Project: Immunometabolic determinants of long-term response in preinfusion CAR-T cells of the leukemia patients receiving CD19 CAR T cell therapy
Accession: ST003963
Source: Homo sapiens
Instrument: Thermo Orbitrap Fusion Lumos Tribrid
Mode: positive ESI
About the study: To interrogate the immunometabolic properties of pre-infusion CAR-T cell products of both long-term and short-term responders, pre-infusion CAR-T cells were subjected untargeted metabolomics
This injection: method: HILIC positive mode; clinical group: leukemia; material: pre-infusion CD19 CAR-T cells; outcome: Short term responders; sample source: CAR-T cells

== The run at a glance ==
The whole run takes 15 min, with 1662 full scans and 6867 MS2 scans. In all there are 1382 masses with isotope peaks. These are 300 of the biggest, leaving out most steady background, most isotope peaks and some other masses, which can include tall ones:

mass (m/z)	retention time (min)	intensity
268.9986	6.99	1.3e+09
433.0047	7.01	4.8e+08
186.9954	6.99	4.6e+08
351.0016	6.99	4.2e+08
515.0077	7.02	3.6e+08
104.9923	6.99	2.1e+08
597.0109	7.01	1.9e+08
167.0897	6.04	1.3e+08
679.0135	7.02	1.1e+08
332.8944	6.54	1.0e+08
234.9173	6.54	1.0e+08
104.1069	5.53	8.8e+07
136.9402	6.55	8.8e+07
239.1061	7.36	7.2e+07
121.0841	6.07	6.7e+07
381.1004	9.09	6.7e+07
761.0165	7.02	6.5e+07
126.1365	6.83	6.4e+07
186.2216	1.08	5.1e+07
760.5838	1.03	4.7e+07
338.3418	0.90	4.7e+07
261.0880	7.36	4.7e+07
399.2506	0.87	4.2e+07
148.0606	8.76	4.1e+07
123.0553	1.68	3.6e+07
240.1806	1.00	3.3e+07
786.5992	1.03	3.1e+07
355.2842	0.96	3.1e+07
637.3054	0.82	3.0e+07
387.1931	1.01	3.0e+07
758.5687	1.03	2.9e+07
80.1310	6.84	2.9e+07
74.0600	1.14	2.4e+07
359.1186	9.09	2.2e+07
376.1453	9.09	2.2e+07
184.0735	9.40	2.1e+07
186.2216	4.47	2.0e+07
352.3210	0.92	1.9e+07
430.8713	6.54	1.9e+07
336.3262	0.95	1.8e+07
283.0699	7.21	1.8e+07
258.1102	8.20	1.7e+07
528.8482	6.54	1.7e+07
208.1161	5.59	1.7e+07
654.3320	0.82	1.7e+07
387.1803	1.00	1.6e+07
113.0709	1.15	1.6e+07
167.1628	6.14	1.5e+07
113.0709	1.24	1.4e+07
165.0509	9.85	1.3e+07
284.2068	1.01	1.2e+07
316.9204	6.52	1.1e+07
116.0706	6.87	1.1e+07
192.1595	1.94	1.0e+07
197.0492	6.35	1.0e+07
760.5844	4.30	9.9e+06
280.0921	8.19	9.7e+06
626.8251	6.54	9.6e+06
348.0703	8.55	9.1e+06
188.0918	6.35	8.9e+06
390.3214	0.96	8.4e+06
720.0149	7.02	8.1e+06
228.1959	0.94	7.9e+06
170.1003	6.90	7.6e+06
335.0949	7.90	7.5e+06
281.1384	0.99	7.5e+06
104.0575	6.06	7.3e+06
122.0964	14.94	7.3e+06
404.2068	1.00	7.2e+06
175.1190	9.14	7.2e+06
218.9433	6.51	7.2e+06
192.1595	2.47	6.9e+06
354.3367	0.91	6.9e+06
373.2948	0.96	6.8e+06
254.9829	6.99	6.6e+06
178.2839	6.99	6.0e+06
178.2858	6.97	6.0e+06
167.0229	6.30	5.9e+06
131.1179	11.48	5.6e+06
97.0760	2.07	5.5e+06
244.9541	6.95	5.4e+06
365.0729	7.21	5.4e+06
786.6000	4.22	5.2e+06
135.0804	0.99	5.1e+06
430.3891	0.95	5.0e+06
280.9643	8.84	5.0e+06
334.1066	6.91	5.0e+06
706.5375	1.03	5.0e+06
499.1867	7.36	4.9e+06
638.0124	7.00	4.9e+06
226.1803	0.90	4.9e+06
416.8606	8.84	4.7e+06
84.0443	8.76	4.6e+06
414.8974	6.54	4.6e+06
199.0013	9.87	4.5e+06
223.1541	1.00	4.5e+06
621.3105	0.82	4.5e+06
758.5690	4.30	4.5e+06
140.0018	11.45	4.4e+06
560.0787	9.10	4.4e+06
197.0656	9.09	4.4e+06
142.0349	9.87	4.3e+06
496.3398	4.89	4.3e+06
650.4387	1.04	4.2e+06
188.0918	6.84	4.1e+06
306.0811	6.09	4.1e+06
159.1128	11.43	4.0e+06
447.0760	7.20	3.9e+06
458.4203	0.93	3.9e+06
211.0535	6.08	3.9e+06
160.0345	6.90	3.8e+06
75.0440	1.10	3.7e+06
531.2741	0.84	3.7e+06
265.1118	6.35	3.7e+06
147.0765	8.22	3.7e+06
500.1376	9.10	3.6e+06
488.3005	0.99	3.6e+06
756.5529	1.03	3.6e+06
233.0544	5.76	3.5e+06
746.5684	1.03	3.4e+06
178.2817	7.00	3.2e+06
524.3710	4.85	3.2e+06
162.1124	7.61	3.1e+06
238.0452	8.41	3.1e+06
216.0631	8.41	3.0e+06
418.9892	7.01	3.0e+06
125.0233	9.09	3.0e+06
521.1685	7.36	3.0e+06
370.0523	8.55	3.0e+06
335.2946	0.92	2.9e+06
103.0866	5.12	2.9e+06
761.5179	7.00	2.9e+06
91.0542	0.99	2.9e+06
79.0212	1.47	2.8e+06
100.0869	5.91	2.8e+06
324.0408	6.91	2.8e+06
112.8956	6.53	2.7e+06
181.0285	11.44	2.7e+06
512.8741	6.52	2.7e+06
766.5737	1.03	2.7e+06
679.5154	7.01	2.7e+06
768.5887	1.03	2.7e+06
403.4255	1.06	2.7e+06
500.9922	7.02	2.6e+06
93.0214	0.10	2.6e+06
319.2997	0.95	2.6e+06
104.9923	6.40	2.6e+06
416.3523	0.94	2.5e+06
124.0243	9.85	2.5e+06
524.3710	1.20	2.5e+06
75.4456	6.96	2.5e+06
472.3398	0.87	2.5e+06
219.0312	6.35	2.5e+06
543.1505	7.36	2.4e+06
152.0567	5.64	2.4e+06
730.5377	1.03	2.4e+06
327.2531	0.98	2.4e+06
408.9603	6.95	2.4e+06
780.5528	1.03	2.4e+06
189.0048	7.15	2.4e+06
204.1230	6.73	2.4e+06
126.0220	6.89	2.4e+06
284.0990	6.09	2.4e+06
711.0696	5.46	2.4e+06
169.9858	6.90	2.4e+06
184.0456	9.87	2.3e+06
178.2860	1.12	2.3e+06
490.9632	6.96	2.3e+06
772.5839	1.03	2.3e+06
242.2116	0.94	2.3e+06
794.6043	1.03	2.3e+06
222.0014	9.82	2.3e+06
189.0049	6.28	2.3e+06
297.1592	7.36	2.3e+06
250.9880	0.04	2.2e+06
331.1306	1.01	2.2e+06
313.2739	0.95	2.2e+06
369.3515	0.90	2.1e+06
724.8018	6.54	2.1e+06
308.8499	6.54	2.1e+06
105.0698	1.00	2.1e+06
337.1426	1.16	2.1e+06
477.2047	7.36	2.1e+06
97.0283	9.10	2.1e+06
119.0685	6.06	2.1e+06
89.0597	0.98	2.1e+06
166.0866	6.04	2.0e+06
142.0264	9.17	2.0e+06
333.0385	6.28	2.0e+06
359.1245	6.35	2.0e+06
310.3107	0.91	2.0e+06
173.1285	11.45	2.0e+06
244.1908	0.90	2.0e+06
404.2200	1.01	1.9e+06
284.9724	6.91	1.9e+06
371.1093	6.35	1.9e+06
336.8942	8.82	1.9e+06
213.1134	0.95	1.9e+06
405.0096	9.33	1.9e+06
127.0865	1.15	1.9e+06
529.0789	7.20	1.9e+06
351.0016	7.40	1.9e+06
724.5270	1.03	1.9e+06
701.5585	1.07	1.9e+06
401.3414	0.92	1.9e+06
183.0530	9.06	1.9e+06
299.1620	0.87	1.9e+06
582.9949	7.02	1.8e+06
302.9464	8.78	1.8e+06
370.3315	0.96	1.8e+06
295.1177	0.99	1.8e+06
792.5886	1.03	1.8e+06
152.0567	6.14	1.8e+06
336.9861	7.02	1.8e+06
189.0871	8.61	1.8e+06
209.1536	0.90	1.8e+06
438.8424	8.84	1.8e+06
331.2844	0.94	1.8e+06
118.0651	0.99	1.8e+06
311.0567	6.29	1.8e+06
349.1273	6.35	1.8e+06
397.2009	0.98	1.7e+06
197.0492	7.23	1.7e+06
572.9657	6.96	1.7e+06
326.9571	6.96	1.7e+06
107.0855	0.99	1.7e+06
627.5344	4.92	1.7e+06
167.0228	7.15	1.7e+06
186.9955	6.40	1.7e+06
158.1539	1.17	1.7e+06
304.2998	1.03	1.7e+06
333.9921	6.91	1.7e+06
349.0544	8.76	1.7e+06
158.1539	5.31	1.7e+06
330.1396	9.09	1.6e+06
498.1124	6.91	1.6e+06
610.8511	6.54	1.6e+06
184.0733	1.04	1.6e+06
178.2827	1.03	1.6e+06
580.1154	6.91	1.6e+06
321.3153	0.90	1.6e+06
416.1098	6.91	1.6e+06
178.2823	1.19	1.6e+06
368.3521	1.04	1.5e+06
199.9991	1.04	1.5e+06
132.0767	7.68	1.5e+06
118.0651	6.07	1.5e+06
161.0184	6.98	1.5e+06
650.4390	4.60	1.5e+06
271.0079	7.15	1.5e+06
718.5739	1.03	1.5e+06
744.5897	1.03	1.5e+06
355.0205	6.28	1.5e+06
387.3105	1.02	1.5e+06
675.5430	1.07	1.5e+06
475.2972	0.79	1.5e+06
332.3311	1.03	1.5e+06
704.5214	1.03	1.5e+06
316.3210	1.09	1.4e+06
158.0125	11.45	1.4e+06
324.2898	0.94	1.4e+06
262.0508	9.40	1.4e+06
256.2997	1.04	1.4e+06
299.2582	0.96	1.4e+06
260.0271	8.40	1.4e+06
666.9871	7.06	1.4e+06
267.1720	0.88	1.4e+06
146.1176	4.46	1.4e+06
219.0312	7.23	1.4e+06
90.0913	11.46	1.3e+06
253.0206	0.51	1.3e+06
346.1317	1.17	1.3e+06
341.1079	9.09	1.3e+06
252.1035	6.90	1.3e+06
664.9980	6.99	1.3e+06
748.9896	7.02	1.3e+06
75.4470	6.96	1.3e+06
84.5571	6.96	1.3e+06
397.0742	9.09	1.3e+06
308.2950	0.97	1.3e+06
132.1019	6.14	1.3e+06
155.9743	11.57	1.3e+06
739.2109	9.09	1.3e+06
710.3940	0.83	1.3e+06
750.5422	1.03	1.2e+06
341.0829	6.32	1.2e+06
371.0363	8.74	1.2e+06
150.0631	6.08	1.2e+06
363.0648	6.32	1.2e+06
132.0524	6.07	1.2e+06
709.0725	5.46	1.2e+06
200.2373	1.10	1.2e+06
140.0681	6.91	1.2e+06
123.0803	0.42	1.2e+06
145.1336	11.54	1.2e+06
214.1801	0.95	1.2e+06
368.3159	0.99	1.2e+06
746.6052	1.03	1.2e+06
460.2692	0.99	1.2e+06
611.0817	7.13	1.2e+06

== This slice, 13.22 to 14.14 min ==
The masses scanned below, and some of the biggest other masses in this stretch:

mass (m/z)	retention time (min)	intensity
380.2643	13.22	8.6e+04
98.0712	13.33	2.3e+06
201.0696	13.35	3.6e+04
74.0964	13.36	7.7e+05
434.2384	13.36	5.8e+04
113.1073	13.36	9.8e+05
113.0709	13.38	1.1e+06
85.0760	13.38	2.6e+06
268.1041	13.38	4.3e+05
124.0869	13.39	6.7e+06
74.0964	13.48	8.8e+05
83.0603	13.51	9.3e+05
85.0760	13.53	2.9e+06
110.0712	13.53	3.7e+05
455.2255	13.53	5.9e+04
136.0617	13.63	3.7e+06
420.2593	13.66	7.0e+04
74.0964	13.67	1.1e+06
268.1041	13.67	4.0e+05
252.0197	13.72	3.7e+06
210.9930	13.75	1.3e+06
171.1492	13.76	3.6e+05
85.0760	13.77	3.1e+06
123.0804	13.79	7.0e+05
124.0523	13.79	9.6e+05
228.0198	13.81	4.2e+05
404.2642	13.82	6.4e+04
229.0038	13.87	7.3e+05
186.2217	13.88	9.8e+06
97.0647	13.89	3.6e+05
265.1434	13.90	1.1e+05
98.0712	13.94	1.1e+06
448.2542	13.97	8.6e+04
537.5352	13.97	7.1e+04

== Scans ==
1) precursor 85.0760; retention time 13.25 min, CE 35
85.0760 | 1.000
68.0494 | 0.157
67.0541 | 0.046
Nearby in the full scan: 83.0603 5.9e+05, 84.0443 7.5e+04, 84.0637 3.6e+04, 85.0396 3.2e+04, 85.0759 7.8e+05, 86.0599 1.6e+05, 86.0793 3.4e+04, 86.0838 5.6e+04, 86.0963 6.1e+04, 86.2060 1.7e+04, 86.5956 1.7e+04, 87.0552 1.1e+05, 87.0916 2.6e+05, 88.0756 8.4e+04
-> Ion formula C4H9N2+; adduct and structure open. May be an in-source fragment.
Peaks: m/z 85.0760 C4H9N2+ precursor; m/z 68.0494 C4H6N+ loss of NH3

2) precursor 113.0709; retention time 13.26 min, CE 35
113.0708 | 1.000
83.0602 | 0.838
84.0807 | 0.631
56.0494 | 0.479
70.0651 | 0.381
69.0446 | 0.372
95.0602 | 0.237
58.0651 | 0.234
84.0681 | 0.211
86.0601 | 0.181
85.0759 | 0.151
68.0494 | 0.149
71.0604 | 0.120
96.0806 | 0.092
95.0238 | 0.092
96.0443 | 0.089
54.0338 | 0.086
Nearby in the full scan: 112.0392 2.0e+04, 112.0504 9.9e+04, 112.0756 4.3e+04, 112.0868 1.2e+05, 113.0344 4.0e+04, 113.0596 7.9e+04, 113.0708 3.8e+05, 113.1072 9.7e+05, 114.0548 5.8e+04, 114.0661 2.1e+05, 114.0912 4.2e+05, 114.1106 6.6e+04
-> Ion formula C5H9N2O+; adduct and structure open.
Chance of each structure for C5H8N2O [M+H]+: 0.05 morpholine-4-carbonitrile, N#CN1CCOCC1; 0.05 OCCn1ccnc1; 0.90 none of these
Peaks: m/z 113.0708 C5H9N2O+ precursor; m/z 96.0443 C5H6NO+ loss of NH3; m/z 95.0602 C5H7N2+ loss of H2O; m/z 86.0601 C4H8NO+ loss of HCN; m/z 85.0759 C4H9N2+ loss of CO; m/z 83.0602 C4H7N2+ loss of CH2O; m/z 71.0604 C3H7N2+ loss of C2H2O; m/z 70.0651 C4H8N+ loss of HNCO; m/z 69.0446 C3H5N2+ loss of C2H4O; m/z 68.0494 C4H6N+ loss of CH3NO; m/z 58.0651 C3H8N+ loss of C2HNO; m/z 56.0494 C3H6N+ loss of C2H3NO; m/z 54.0338 C3H4N+ loss of C2H5NO

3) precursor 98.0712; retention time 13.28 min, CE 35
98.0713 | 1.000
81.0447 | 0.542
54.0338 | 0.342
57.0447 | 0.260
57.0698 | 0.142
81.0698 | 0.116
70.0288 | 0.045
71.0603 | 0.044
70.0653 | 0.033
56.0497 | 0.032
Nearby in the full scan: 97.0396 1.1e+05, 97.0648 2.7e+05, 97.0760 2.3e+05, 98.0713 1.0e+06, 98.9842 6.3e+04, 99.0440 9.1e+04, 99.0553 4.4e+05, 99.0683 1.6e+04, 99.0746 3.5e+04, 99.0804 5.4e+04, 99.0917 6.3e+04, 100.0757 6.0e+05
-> Ion formula C4H8N3+; adduct and structure open.
Peaks: m/z 98.0713 C4H8N3+ precursor; m/z 81.0447 C4H5N2+ loss of NH3; m/z 71.0603 C3H7N2+ loss of HCN; m/z 57.0447 C2H5N2+ loss of C2H3N; m/z 56.0497 C3H6N+ loss of CH2N2; m/z 54.0338 C3H4N+ loss of CH4N2

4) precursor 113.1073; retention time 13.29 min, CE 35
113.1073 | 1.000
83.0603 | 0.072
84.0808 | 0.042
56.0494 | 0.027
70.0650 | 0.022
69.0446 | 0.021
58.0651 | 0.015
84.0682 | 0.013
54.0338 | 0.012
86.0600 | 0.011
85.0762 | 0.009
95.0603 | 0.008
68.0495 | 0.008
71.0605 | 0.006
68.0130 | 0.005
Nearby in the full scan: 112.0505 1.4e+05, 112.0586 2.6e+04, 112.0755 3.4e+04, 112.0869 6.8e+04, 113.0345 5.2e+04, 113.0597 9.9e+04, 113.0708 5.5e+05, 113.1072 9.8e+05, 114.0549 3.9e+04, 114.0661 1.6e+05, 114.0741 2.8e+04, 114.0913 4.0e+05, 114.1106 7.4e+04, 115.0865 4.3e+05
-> Ion formula C6H13N2+; adduct and structure open.
Peaks: m/z 113.1073 C6H13N2+ precursor; m/z 85.0762 C4H9N2+ loss of C2H4; m/z 84.0808 C5H10N+ loss of CH3N; m/z 83.0603 C4H7N2+ loss of C2H6; m/z 71.0605 C3H7N2+ loss of C3H6; m/z 70.0650 C4H8N+ loss of C2H5N; m/z 69.0446 C3H5N2+ loss of C3H8; m/z 68.0495 C4H6N+ loss of C2H7N; m/z 58.0651 C3H8N+ loss of C3H5N; m/z 56.0494 C3H6N+ loss of C3H7N; m/z 54.0338 C3H4N+ loss of C3H9N

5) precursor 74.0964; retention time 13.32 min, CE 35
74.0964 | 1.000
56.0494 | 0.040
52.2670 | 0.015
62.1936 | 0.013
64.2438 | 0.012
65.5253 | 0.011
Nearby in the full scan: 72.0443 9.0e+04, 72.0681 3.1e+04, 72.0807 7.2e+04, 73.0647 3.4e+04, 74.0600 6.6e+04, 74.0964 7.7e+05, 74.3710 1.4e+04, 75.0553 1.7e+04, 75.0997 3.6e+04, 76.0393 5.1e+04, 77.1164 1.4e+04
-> Tentative composition C4H12N+. A better scan would help confirm this.

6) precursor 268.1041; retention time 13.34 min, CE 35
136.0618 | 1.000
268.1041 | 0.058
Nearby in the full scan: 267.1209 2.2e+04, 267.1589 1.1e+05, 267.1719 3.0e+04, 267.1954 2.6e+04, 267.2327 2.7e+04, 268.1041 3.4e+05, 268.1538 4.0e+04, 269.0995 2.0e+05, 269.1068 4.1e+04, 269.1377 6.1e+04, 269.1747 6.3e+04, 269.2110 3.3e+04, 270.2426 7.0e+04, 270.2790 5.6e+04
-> Ion formula C10H14N5O4+; adduct and structure open. A better scan would help confirm this.
Chance of each structure for C10H13N5O4 [M+H]+: 0.11 2-(hydroxymethyl)-5-(2-imino-1H-purin-9-yl)oxolane-3,4-diol, N=c1nc2c(c[nH]1)ncn2C1OC(CO)C(O)C1O; 0.07 Adenosine, Nc1ncnc2c1ncn2C1OC(CO)C(O)C1O; 0.03 Nc1nncc2c1ncn2C1OC(CO)C(O)C1O; 0.79 none of these
Peaks: m/z 268.1041 C10H14N5O4+ precursor; m/z 136.0618 C5H6N5+

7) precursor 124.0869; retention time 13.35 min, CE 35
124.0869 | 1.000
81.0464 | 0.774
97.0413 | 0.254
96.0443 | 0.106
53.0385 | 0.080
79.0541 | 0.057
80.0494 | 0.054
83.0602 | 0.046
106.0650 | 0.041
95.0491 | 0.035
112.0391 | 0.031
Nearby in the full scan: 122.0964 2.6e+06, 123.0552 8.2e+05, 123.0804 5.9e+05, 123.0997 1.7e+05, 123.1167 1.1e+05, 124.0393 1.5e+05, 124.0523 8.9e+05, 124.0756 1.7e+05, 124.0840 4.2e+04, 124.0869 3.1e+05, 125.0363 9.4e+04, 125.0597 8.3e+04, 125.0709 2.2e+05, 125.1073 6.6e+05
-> Ion C6H10N3+, likely [M+H]+ of C6H9N3; structure open. The spectrum may be mixed.

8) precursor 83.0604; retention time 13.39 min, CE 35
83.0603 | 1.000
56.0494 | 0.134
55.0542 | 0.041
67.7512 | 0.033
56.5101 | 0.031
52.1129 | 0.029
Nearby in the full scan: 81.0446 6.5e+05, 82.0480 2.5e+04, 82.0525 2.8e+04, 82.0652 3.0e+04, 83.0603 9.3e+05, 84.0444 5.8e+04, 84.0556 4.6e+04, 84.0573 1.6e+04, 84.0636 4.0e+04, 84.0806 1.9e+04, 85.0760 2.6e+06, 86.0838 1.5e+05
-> Ion formula C4H7N2+; adduct and structure open. A better scan would help confirm this.

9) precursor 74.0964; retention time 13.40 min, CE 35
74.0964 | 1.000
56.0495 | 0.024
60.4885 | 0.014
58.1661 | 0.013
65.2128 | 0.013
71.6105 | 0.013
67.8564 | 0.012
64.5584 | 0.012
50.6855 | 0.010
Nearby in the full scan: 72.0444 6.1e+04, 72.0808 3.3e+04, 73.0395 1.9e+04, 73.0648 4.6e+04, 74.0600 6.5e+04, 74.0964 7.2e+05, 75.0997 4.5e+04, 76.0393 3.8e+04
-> Tentative composition C4H12N+. A better scan would help confirm this.

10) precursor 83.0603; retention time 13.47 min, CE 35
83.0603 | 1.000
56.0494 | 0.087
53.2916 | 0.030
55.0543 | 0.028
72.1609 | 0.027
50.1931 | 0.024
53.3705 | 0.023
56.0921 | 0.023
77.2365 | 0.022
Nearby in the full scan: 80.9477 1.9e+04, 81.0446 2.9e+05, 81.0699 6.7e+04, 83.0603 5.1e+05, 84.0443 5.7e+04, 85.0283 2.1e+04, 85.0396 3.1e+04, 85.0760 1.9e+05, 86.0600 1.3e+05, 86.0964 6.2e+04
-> Ion C4H7N2+, likely [M+H]+ of C4H6N2; structure open.

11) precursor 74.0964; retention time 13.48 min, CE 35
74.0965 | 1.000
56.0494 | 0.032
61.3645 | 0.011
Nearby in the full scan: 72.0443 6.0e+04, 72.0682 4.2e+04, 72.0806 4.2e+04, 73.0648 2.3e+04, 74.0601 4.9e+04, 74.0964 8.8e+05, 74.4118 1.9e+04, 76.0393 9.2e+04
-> Tentative composition C4H12N+. A better scan would help confirm this.

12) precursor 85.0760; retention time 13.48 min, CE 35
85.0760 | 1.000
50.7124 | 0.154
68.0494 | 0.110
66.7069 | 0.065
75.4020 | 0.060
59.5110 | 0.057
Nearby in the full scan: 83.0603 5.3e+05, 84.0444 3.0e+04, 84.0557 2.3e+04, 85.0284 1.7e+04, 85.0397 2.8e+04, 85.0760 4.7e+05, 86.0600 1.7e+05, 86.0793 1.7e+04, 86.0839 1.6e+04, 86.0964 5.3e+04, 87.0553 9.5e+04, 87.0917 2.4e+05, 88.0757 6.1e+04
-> Ion formula C4H9N2+; adduct and structure open. A better scan would help confirm this.

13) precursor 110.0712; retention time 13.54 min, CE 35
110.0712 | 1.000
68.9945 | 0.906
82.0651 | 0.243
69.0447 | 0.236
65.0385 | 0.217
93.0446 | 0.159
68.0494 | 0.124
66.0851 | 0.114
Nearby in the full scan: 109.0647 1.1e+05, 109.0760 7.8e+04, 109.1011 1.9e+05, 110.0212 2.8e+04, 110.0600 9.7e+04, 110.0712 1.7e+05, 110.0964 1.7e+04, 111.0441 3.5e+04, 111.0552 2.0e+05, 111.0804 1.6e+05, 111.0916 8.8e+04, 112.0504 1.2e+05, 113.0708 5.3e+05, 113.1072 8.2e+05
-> Ion C5H8N3+, likely [M+H]+ of C5H7N3; structure open.

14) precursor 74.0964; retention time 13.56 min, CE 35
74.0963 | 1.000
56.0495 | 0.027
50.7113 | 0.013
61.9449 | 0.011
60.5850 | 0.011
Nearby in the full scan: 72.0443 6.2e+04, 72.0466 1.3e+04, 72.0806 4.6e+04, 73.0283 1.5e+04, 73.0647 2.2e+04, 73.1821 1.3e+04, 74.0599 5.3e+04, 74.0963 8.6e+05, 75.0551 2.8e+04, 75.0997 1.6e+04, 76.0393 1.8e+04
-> Ion formula C4H12N+; adduct and structure open. A better scan would help confirm this.

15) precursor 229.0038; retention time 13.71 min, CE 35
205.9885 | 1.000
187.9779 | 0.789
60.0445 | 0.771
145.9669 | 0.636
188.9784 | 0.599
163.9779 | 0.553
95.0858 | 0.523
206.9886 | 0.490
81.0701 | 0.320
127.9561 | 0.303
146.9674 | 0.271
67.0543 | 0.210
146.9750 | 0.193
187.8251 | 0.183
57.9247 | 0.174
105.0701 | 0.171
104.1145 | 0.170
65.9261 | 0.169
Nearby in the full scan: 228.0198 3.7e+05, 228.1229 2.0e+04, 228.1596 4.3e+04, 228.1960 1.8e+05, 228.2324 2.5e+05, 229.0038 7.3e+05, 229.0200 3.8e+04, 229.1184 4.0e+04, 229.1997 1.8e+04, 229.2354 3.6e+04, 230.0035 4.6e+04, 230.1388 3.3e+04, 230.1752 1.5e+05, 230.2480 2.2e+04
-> Reads as inorganic or metal-containing ion. A better scan would help confirm this.

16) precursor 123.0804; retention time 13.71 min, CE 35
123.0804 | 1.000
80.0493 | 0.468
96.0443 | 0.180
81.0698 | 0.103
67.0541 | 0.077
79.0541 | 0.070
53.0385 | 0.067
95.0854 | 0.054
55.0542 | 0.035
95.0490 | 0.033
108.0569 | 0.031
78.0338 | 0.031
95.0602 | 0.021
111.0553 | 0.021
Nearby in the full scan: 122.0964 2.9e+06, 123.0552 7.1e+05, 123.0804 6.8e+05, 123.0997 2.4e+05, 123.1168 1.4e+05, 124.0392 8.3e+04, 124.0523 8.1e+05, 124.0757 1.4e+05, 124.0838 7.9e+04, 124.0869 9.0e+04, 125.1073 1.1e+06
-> Tentative composition C8H11O+. This spectrum alone may not be enough to confirm it. The spectrum may be mixed.

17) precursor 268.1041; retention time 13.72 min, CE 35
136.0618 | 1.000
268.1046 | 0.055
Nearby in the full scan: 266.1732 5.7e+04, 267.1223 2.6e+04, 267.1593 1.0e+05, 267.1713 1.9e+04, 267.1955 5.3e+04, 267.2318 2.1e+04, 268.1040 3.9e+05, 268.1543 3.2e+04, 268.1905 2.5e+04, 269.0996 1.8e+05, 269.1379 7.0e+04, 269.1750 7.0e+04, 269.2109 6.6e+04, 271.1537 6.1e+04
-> Tentative composition C10H14N5O4+.
Chance of each structure for C10H13N5O4 [M+H]+: 0.17 2-(hydroxymethyl)-5-(2-imino-1H-purin-9-yl)oxolane-3,4-diol, N=c1nc2c(c[nH]1)ncn2C1OC(CO)C(O)C1O; 0.08 Adenosine, Nc1ncnc2c1ncn2C1OC(CO)C(O)C1O; 0.08 2-(6-aminopurin-9-yl)-5-methoxyoxolane-3,4-diol, COC1OC(n2cnc3c(N)ncnc32)C(O)C1O; 0.05 Nc1nncc2c1ncn2C1OC(CO)C(O)C1O; 0.62 none of these
Peaks: m/z 268.1046 C10H14N5O4+ precursor; m/z 136.0618 C5H6N5+

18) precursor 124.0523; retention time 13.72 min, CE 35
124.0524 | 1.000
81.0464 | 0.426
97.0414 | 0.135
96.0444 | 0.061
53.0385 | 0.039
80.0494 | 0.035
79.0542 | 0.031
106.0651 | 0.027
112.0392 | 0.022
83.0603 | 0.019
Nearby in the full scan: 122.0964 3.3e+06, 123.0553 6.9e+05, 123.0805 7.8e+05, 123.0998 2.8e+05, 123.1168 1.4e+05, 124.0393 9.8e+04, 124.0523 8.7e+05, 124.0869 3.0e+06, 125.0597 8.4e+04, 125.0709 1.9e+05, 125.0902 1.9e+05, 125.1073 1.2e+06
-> Mass differences fit HCN to 97.0414, HNCO to 81.0464. Small ions: 96.0444 C5H6NO+, 80.0494 C5H6N+, 79.0542 C6H7+, 53.0385 C4H5+. Candidate ion formulas, none certain: C3H11NO2P+, score 0.11. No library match. The spectrum may be mixed.

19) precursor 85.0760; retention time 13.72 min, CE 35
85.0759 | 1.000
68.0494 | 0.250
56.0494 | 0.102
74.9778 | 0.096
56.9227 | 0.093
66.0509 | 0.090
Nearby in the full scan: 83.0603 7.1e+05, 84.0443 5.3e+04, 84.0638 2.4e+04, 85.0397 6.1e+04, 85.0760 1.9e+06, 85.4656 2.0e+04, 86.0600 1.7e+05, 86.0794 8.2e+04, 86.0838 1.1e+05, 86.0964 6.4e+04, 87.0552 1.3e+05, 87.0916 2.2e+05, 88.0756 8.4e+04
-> Ion C4H9N2+, likely [M+H]+ of C4H8N2; structure open.
Peaks: m/z 85.0759 C4H9N2+ precursor; m/z 68.0494 C4H6N+ loss of NH3; m/z 56.0494 C3H6N+ loss of CH3N

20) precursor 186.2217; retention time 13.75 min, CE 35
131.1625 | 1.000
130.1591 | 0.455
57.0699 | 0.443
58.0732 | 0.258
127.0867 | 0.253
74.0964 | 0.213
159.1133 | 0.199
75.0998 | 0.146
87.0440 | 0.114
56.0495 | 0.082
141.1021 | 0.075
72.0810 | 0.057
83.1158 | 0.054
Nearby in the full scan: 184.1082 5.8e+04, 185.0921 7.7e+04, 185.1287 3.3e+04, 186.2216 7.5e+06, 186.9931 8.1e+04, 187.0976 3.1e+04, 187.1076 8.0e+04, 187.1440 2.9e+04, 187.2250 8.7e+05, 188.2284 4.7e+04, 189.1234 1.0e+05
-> Ion formula C12H28N+; adduct and structure open. Much of the strong signal is not assigned to this ion.

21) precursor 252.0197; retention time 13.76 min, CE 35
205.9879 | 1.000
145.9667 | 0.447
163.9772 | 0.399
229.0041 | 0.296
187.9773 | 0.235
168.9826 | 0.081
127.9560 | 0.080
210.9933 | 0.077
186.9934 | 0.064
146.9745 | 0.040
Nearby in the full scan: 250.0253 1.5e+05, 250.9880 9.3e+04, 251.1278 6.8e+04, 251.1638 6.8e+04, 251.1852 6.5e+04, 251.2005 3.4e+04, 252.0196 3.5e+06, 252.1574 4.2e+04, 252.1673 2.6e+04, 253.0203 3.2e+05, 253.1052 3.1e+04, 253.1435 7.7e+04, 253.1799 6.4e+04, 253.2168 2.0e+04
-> Reads as inorganic or metal-containing ion.

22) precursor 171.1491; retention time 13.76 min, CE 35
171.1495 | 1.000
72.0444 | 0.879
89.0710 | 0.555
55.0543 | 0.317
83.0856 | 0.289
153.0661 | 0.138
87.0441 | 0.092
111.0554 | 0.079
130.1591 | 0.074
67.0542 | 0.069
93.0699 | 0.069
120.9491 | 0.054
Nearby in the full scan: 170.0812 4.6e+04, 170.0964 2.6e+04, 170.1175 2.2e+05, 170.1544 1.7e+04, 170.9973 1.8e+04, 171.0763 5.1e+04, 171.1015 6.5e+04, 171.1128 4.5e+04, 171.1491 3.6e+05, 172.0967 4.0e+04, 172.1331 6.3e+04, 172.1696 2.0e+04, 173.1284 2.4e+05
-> Ion C9H19N2O+, likely [M+H]+ of C9H18N2O; structure open.
Chance of each structure for C9H18N2O [M+H]+: 0.15 3-Cyclohexyl-1,1-dimethylurea, CN(C)C(=O)NC1CCCCC1; 0.85 none of these
Peaks: m/z 171.1495 C9H19N2O+ precursor; m/z 93.0699 C7H9+; m/z 89.0710 C3H9N2O+ loss of C6H10; m/z 83.0856 C6H11+ loss of C3H8N2O; m/z 72.0444 C3H6NO+ loss of C6H13N; m/z 67.0542 C5H7+; m/z 55.0543 C4H7+

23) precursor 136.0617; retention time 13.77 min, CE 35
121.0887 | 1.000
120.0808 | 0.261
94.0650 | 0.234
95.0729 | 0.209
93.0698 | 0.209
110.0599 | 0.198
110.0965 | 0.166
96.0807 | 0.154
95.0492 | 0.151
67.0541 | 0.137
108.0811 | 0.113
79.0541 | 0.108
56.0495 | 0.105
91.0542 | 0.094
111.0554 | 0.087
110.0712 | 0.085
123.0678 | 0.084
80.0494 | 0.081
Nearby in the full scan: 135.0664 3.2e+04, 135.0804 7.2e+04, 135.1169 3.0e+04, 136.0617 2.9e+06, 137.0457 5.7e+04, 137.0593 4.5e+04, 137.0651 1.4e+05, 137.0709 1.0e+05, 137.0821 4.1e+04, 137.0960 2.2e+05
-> Ion formula C5H6N5+; adduct and structure open. A better scan would help confirm this. Much of the strong signal is not assigned to this ion.

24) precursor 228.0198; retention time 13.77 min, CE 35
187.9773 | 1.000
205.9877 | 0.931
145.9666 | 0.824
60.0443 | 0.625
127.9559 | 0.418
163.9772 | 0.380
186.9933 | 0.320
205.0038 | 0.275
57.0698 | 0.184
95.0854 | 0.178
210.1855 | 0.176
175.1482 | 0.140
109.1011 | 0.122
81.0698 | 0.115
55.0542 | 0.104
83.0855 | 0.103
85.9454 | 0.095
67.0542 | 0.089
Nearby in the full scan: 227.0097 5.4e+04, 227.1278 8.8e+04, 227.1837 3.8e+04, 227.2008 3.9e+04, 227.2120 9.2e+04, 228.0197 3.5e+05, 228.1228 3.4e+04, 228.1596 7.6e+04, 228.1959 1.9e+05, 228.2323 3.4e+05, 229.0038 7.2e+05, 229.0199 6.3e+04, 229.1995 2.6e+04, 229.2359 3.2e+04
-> No confident formula. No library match. The spectrum may be mixed.

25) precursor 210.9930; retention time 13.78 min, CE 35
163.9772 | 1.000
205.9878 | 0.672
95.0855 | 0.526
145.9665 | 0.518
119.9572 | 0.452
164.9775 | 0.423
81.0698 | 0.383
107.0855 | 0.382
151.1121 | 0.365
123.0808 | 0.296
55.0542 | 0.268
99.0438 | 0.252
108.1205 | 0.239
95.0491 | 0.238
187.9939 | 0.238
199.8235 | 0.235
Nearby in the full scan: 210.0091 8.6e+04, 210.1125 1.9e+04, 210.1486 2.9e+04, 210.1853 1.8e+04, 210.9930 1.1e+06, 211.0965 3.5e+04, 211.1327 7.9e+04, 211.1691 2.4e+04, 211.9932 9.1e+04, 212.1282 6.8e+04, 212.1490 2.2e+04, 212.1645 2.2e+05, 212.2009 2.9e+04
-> No confident formula. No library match.

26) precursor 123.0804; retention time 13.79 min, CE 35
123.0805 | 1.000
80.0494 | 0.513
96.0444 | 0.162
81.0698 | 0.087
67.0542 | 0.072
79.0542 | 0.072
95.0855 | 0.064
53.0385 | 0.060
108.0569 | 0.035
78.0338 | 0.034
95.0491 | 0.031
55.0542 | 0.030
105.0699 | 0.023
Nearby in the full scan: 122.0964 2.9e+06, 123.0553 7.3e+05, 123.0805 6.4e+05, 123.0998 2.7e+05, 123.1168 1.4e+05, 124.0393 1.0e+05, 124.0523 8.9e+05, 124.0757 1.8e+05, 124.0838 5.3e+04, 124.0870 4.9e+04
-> Tentative composition C8H11O+. This spectrum alone may not be enough to confirm it. The spectrum may be mixed.

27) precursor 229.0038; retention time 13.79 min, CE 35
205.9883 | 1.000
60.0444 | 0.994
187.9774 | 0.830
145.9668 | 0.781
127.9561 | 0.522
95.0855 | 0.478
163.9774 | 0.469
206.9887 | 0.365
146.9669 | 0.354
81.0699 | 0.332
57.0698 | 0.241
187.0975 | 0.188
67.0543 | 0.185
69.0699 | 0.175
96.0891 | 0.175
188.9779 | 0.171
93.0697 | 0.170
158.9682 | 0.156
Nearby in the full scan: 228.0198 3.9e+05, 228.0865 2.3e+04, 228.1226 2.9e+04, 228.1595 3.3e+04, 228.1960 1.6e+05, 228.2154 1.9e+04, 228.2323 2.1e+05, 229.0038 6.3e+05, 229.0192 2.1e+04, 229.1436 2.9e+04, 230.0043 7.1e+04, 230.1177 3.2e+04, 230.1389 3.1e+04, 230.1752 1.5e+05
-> Reads as inorganic or metal-containing ion. A better scan would help confirm this.

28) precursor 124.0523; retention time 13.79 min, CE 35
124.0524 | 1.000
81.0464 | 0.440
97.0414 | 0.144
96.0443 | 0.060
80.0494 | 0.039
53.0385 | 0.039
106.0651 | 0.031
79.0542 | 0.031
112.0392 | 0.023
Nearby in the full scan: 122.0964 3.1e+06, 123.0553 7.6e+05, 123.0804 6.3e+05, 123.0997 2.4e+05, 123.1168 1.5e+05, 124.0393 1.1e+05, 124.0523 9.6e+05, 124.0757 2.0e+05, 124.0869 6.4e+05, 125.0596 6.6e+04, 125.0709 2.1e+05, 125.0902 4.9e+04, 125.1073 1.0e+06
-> Mass differences fit HCN to 97.0414, HNCO to 81.0464. Small ions: 96.0443 C5H6NO+, 80.0494 C5H6N+, 79.0542 C6H7+, 53.0385 C4H5+. Candidate ion formulas, none certain: C3H11NO2P+, score 0.14. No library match. The spectrum may be mixed.

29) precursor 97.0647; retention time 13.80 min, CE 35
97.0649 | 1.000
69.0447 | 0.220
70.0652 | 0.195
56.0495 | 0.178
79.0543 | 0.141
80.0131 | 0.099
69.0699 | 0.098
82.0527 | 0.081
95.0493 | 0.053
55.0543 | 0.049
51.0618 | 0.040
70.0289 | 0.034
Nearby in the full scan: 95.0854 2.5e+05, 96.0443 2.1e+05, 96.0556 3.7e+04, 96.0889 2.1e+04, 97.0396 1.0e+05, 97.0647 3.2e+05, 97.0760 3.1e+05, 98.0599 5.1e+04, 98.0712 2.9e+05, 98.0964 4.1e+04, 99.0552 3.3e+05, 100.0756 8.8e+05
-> Mass differences fit H2O to 79.0543, CO to 69.0699. Small ions: 95.0493 C6H7O+, 79.0543 C6H7+, 69.0699 C5H9+, 69.0447 C3H5N2+, 56.0495 C3H6N+, 55.0543 C4H7+. No confident formula. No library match. The spectrum may be mixed.

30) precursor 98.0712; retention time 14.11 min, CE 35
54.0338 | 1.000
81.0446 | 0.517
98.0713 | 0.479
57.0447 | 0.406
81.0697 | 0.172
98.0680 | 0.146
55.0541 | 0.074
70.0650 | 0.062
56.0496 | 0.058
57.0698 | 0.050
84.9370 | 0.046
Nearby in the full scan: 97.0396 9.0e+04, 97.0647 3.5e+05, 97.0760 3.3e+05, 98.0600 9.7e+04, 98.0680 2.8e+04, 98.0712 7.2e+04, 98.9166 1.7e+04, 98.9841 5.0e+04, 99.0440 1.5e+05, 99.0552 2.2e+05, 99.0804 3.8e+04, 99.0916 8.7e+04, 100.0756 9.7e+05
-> Ion formula C4H8N3+; adduct and structure open.
Peaks: m/z 98.0713 C4H8N3+ precursor; m/z 81.0446 C4H5N2+ loss of NH3; m/z 57.0447 C2H5N2+ loss of C2H3N; m/z 56.0496 C3H6N+ loss of CH2N2; m/z 54.0338 C3H4N+ loss of CH4N2

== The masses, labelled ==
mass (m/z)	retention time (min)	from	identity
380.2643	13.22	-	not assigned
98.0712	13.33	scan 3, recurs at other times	C4H8N3+ (perhaps background, or a peak's tail)
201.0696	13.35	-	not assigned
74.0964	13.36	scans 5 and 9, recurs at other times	tentatively C4H12N+ (perhaps background, or a peak's tail)
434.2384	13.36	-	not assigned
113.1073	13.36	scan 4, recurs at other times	C6H13N2+ (perhaps background, or a peak's tail)
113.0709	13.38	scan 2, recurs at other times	C5H9N2O+ (perhaps background, or a peak's tail)
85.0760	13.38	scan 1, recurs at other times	C4H9N2+ (perhaps background, or a peak's tail)
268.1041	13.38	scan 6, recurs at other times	probably C10H14N5O4+ (perhaps background, or a peak's tail)
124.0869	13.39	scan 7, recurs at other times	probably C6H9N3 [M+H]+ (the spectrum may be mixed) (perhaps background, or a peak's tail)
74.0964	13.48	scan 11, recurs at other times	tentatively C4H12N+ (perhaps background, or a peak's tail)
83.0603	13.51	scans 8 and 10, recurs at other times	probably C4H6N2 [M+H]+ (perhaps background, or a peak's tail)
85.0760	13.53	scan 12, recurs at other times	probably C4H9N2+ (perhaps background, or a peak's tail)
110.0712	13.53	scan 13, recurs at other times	probably C5H7N3 [M+H]+ (perhaps background, or a peak's tail)
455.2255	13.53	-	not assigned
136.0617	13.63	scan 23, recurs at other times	probably C5H6N5+ (the spectrum may be mixed) (perhaps background, or a peak's tail)
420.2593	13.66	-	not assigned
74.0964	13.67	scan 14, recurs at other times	probably C4H12N+ (perhaps background, or a peak's tail)
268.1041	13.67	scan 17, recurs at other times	tentatively C10H14N5O4+ (perhaps background, or a peak's tail)
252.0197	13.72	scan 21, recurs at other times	probably an inorganic or metal-containing ion (perhaps background, or a peak's tail)
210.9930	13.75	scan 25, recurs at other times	not assigned (perhaps background, or a peak's tail)
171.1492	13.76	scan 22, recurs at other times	probably C9H18N2O [M+H]+ (perhaps background, or a peak's tail)
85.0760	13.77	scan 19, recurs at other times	probably C4H8N2 [M+H]+ (perhaps background, or a peak's tail)
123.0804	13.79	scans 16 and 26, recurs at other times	tentatively C8H11O+ (the spectrum may be mixed) (perhaps background, or a peak's tail)
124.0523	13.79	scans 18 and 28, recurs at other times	not assigned (perhaps background, or a peak's tail)
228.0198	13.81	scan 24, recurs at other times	not assigned (perhaps background, or a peak's tail)
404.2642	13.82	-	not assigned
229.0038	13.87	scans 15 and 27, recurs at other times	probably an inorganic or metal-containing ion (perhaps background, or a peak's tail)
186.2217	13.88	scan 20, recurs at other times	probably C12H28N+ (the spectrum may be mixed) (perhaps background, or a peak's tail)
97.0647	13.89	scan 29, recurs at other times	not assigned (perhaps background, or a peak's tail)
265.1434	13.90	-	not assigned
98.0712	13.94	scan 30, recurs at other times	C4H8N3+ (perhaps background, or a peak's tail)
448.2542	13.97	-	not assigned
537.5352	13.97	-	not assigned